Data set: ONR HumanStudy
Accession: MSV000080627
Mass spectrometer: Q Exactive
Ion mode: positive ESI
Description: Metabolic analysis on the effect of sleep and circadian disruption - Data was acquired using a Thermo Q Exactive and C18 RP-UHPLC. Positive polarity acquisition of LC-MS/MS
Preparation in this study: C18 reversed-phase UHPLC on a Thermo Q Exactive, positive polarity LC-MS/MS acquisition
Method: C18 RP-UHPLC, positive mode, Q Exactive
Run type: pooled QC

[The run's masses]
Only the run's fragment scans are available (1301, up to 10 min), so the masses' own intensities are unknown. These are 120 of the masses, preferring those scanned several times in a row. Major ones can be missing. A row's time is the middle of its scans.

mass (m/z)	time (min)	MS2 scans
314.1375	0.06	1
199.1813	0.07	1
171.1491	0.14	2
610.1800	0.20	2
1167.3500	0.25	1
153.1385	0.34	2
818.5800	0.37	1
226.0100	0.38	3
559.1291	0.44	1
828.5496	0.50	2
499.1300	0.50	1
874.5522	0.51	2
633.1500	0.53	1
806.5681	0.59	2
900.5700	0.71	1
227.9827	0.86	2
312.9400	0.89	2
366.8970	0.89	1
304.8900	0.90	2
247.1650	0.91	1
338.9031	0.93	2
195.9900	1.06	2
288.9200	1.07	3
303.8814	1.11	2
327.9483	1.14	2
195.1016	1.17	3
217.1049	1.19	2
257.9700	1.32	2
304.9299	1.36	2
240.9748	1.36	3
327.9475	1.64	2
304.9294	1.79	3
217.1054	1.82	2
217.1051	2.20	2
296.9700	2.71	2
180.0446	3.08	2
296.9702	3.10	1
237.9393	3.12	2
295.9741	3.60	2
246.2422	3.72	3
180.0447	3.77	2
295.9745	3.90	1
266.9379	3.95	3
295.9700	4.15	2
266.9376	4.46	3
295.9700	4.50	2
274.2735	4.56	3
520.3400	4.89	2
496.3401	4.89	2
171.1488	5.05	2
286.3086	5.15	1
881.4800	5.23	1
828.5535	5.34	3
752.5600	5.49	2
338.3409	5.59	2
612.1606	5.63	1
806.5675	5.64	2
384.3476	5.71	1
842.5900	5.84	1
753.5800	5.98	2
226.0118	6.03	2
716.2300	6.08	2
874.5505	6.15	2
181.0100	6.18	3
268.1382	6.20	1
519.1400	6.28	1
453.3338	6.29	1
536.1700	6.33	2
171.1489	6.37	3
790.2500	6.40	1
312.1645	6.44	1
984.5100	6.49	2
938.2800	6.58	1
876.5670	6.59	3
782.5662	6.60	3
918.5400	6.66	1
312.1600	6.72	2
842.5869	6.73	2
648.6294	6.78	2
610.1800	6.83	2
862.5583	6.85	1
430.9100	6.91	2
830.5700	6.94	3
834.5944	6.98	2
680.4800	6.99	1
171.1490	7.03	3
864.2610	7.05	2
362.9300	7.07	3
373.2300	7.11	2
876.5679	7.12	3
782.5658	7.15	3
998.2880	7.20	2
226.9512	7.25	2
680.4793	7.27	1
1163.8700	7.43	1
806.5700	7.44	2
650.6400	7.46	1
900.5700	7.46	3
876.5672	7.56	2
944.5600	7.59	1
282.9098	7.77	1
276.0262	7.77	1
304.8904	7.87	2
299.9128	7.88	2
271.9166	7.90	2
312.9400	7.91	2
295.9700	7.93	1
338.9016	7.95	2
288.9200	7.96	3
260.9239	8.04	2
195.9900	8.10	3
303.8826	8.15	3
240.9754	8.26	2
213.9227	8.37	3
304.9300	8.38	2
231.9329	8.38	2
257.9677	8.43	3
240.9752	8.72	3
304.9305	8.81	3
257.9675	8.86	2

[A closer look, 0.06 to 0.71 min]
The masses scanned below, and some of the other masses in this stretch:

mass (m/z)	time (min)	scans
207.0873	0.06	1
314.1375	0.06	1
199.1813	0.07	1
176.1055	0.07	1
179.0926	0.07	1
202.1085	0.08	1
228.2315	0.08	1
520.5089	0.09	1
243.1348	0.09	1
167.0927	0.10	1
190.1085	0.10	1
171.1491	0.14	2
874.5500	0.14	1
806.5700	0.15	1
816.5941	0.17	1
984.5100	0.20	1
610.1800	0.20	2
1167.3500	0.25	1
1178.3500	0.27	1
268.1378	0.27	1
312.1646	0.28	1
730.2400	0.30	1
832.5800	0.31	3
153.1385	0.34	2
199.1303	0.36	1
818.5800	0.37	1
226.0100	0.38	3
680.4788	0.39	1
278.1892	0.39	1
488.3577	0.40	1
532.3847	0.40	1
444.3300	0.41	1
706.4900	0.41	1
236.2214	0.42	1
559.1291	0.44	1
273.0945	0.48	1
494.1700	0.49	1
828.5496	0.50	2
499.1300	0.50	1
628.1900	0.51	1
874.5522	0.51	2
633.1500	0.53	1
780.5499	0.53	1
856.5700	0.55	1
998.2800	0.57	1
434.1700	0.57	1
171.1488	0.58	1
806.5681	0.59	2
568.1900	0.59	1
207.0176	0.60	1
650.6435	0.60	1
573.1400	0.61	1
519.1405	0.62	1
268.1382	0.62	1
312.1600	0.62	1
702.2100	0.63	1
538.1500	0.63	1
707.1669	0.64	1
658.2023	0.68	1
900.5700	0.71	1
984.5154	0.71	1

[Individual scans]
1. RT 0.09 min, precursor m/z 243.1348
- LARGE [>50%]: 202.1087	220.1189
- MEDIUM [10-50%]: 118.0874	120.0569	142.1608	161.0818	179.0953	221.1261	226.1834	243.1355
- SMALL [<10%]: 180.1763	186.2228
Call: The ion is C12H15N6+. This ion alone may not settle the call.

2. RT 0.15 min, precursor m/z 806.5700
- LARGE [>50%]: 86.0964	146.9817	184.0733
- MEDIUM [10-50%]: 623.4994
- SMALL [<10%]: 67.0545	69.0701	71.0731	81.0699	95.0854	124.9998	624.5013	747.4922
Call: Best ion formula, uncertain: C44H82NNaO8P+. Estimated probability 0.60.
Peak formulas, by exact mass:
  67.0545 C5H7+
  69.0701 C5H9+
  81.0699 C6H9+
  86.0964 C5H12N+
  95.0854 C7H11+
  146.9817 C2H5NaO4P+
  747.4922 C41H73NaO8P+ loss of C3H9N

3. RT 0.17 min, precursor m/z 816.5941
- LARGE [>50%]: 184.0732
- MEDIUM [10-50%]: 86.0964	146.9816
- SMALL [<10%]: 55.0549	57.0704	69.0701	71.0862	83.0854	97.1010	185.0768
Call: Best ion formula, uncertain: C46H84NNaO7P+. Estimated probability 0.57.
Peak formulas, by exact mass:
  55.0549 C4H7+
  57.0704 C4H9+
  69.0701 C5H9+
  71.0862 C5H11+
  83.0854 C6H11+
  86.0964 C5H12N+
  97.1010 C7H13+
  146.9816 C2H5NaO4P+

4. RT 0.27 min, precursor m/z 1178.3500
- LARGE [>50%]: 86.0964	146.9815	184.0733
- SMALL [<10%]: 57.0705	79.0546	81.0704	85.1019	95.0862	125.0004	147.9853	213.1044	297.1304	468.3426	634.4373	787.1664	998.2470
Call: Formula: undetermined. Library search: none.

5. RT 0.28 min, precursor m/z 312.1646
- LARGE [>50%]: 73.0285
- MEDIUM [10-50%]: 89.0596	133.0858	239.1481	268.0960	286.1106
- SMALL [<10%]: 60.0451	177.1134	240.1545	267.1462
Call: Likely formula C12H22O8 ([M+NH4]+, ion C12H26NO8+). Estimated probability 0.82.
Ranked candidates for C12H22O8 [M+NH4]+:
  O=COCCOCCOCCOCCOCCOC=O (in silico) (16%)
  O=C(O)CCOCCOCCOCCOCCC(=O)O (5%)
  other (79%)
Peak formulas, by exact mass:
  73.0285 C3H5O2+
  89.0596 C4H9O2+
  133.0858 C6H13O3+ loss of C6H13NO5
  177.1134 C8H17O4+ loss of C4H9NO4
  239.1481 C10H23O6+ loss of C2H3NO2
  267.1462 C11H23O7+ loss of CH3NO

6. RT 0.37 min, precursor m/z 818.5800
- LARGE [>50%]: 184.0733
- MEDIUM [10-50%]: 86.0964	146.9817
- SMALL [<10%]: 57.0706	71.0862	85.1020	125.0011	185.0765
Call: A weak lead: PC 36:2;O2, C44H84NO10P, [M+H]+. A better scan would help confirm this. Estimated probability 0.58.
Peak formulas, by exact mass:
  57.0706 C4H9+
  71.0862 C5H11+
  85.1020 C6H13+
  86.0964 C5H12N+
  125.0011 C2H6O4P+
  184.0733 C5H15NO4P+

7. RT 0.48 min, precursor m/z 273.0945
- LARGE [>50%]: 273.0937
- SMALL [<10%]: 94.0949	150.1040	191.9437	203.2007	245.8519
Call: Best ion formula, uncertain: C12H17O7+. A better scan would help confirm this.

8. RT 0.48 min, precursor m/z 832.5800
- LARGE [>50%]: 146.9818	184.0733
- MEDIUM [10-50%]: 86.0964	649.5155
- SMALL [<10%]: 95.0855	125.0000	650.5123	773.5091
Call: Best ion formula, uncertain: C46H84NNaO8P+. Estimated probability 0.81. Class: Glycerophospholipids.
Peak formulas, by exact mass:
  86.0964 C5H12N+
  95.0855 C7H11+
  146.9818 C2H5NaO4P+
  773.5091 C43H75NaO8P+ loss of C3H9N

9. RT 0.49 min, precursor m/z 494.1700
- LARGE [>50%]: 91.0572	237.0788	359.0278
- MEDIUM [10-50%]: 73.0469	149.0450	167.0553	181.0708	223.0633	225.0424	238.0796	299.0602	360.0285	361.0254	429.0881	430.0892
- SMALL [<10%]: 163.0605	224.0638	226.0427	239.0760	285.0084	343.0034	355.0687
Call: Likely siloxane background ion. Estimated probability 0.95.

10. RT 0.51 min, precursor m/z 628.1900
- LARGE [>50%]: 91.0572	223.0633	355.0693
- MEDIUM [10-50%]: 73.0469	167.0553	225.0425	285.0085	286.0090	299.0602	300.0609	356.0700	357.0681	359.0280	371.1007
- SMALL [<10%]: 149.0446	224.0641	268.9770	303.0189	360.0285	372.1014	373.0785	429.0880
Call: Likely siloxane background ion. Estimated probability 0.95.

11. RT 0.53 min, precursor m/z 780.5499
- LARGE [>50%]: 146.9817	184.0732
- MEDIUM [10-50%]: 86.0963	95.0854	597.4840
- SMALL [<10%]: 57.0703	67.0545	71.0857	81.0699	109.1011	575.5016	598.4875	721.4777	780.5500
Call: Best ion formula, uncertain: C44H79NO8P+. Estimated probability 0.82.
Peak formulas, by exact mass:
  57.0703 C4H9+
  67.0545 C5H7+
  71.0857 C5H11+
  81.0699 C6H9+
  86.0963 C5H12N+
  95.0854 C7H11+
  109.1011 C8H13+
  184.0732 C5H15NO4P+
  721.4777 C41H70O8P+ loss of C3H9N
  780.5500 C44H79NO8P+ (precursor)

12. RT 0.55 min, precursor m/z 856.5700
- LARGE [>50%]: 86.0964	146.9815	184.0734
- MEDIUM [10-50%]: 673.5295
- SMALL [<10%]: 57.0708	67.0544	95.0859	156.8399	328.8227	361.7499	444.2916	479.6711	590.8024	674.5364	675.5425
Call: Best ion formula, uncertain: C48H84NNaO8P+. Estimated probability 0.59. Class: Glycerophospholipids.
Peak formulas, by exact mass:
  57.0708 C4H9+
  67.0544 C5H7+
  86.0964 C5H12N+
  95.0859 C7H11+
  146.9815 C2H5NaO4P+

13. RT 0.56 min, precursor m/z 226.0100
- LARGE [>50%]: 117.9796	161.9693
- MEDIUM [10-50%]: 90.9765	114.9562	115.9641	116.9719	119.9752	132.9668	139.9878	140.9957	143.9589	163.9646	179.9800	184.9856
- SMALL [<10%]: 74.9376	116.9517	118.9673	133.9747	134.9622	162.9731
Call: Likely inorganic or metal-containing ion. Estimated probability 0.80.

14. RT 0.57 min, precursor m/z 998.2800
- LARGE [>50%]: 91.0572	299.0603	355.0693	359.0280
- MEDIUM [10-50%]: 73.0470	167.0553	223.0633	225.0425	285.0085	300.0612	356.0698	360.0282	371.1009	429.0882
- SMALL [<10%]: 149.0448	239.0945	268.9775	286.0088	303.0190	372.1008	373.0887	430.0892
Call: Likely siloxane background ion. Estimated probability 0.95.

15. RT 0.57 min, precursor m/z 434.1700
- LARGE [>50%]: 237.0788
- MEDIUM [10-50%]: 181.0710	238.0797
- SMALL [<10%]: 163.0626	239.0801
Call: Tentative formulas, best first: C24H24N3O5+, score 0.14. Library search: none.

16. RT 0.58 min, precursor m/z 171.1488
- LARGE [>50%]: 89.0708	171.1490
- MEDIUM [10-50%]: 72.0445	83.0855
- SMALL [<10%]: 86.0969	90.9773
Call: Likely formula C9H18N2O ([M+H]+, ion C9H19N2O+). Estimated probability 0.89.
Ranked candidates for C9H18N2O [M+H]+:
  3-Cyclohexyl-1,1-dimethylurea, CN(C)C(=O)NC1CCCCC1 (28%)
  other (72%)
Peak formulas, by exact mass:
  72.0445 C3H6NO+ loss of C6H13N
  83.0855 C6H11+ loss of C3H8N2O
  86.0969 C5H12N+ loss of C4H7NO
  89.0708 C3H9N2O+ loss of C6H10
  171.1490 C9H19N2O+ (precursor)

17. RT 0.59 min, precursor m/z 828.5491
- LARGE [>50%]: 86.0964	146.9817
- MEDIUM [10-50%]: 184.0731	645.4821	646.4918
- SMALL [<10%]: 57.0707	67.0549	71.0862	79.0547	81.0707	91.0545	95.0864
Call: Likely formula C46H80NO8P ([M+Na]+, ion C46H80NNaO8P+). Estimated probability 0.80.
Peak formulas, by exact mass:
  57.0707 C4H9+
  67.0549 C5H7+
  71.0862 C5H11+
  79.0547 C6H7+
  81.0707 C6H9+
  86.0964 C5H12N+
  91.0545 C7H7+
  95.0864 C7H11+
  146.9817 C2H5NaO4P+

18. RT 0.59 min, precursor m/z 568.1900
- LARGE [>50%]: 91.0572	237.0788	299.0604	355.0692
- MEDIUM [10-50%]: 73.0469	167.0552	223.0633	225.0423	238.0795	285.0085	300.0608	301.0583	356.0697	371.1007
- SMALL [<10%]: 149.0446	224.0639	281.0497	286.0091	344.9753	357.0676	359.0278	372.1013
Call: Likely siloxane background ion. Estimated probability 0.95.

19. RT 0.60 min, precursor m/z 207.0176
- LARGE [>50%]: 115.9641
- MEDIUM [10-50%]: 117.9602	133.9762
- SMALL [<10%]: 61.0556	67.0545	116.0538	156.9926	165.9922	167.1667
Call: Likely inorganic or metal-containing ion. Estimated probability 0.80.

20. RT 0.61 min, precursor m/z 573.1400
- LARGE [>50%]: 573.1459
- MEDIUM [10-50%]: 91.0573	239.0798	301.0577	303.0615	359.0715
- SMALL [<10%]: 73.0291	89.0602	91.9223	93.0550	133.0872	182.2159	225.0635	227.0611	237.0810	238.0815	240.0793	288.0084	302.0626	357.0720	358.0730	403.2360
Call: Formula: undetermined. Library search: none.

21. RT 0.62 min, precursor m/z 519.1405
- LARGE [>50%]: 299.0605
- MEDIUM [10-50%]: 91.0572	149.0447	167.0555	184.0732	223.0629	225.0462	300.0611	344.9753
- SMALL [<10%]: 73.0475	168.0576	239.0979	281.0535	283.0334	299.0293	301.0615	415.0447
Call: Likely siloxane background ion. Estimated probability 0.95.

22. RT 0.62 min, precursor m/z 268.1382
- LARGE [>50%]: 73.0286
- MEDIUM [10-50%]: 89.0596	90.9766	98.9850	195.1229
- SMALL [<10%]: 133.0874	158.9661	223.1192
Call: Tentative formulas, best first: C10H22NO7+, score 0.59. If C10H22NO7+: assigned ions: 223.1192 C9H19O6+, 195.1229 C8H19O5+, 133.0874 C6H13O3+, 89.0596 C4H9O2+, 73.0286 C3H5O2+. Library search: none.

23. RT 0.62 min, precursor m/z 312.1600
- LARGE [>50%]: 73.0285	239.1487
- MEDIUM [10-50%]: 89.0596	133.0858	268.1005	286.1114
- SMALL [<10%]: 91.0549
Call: Formula: undetermined. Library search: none.

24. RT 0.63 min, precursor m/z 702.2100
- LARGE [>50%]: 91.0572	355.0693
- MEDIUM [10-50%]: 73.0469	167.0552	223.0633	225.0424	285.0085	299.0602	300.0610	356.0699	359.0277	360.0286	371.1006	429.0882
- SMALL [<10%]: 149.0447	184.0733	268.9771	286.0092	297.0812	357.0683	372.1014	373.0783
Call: Likely siloxane background ion. Estimated probability 0.95.

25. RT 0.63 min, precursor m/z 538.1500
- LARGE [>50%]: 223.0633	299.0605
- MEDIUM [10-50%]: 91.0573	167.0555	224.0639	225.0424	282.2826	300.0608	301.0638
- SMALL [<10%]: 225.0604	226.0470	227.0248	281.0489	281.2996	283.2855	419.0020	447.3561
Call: Likely siloxane background ion. Estimated probability 0.95.

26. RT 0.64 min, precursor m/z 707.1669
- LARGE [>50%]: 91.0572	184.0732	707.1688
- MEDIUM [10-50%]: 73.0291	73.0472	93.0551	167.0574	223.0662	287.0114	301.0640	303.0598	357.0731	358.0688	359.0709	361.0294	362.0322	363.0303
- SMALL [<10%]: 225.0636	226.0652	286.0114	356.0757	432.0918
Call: Formula: undetermined. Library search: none.

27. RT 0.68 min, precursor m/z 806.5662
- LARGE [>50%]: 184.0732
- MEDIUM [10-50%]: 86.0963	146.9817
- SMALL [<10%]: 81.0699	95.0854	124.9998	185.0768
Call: Best ion formula, uncertain: C44H82NNaO8P+. Estimated probability 0.60.
Peak formulas, by exact mass:
  81.0699 C6H9+
  86.0963 C5H12N+
  95.0854 C7H11+
  146.9817 C2H5NaO4P+

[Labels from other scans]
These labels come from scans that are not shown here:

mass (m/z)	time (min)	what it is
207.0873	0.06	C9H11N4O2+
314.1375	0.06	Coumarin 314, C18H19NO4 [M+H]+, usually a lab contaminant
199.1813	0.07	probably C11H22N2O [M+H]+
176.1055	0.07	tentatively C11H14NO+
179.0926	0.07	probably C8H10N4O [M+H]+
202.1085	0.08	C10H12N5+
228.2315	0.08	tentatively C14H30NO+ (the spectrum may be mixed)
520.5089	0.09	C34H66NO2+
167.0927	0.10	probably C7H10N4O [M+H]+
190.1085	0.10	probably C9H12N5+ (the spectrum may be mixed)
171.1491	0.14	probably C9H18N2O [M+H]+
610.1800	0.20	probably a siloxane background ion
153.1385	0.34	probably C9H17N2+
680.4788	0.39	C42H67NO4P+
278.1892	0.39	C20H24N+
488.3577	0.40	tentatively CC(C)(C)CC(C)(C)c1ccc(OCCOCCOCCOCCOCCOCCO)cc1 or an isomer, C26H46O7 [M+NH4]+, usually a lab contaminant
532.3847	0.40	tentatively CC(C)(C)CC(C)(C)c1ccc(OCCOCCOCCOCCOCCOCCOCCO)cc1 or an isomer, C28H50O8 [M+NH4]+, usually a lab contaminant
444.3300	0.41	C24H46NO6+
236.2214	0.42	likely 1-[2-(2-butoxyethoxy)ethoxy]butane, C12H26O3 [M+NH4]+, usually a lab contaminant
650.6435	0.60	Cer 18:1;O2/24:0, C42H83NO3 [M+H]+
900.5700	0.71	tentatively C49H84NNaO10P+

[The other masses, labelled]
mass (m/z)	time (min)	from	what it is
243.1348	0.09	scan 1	probably C12H15N6+
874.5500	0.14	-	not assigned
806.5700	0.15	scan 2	tentatively C44H82NNaO8P+
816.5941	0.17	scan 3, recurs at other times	tentatively C46H84NNaO7P+ (perhaps background, or a peak's tail)
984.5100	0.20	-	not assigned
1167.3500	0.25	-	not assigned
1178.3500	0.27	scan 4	not assigned
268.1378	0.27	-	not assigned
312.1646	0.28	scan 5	probably C12H22O8 [M+NH4]+
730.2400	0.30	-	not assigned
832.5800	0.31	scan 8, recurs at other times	tentatively C46H84NNaO8P+ (perhaps background, or a peak's tail)
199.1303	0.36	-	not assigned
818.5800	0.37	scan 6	tentatively PC 36:2;O2, C44H84NO10P [M+H]+
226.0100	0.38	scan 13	probably an inorganic or metal-containing ion
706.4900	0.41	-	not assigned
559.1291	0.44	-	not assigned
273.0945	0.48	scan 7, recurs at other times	tentatively C12H17O7+ (perhaps background, or a peak's tail)
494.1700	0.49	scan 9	probably a siloxane background ion
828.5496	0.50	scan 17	probably C46H80NO8P [M+Na]+
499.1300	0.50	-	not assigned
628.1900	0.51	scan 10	probably a siloxane background ion
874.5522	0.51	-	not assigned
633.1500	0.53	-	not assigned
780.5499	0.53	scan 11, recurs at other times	tentatively C44H79NO8P+ (perhaps background, or a peak's tail)
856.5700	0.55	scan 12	tentatively C48H84NNaO8P+
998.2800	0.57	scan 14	probably a siloxane background ion
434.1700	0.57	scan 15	not assigned
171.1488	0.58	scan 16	probably C9H18N2O [M+H]+
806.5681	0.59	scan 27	tentatively C44H82NNaO8P+
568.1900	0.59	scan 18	probably a siloxane background ion
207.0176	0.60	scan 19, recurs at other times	probably an inorganic or metal-containing ion (perhaps background, or a peak's tail)
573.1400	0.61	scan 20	not assigned
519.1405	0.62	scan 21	probably a siloxane background ion
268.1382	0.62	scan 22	not assigned
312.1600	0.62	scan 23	not assigned
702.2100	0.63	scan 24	probably a siloxane background ion
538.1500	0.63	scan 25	probably a siloxane background ion
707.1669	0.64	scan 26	not assigned
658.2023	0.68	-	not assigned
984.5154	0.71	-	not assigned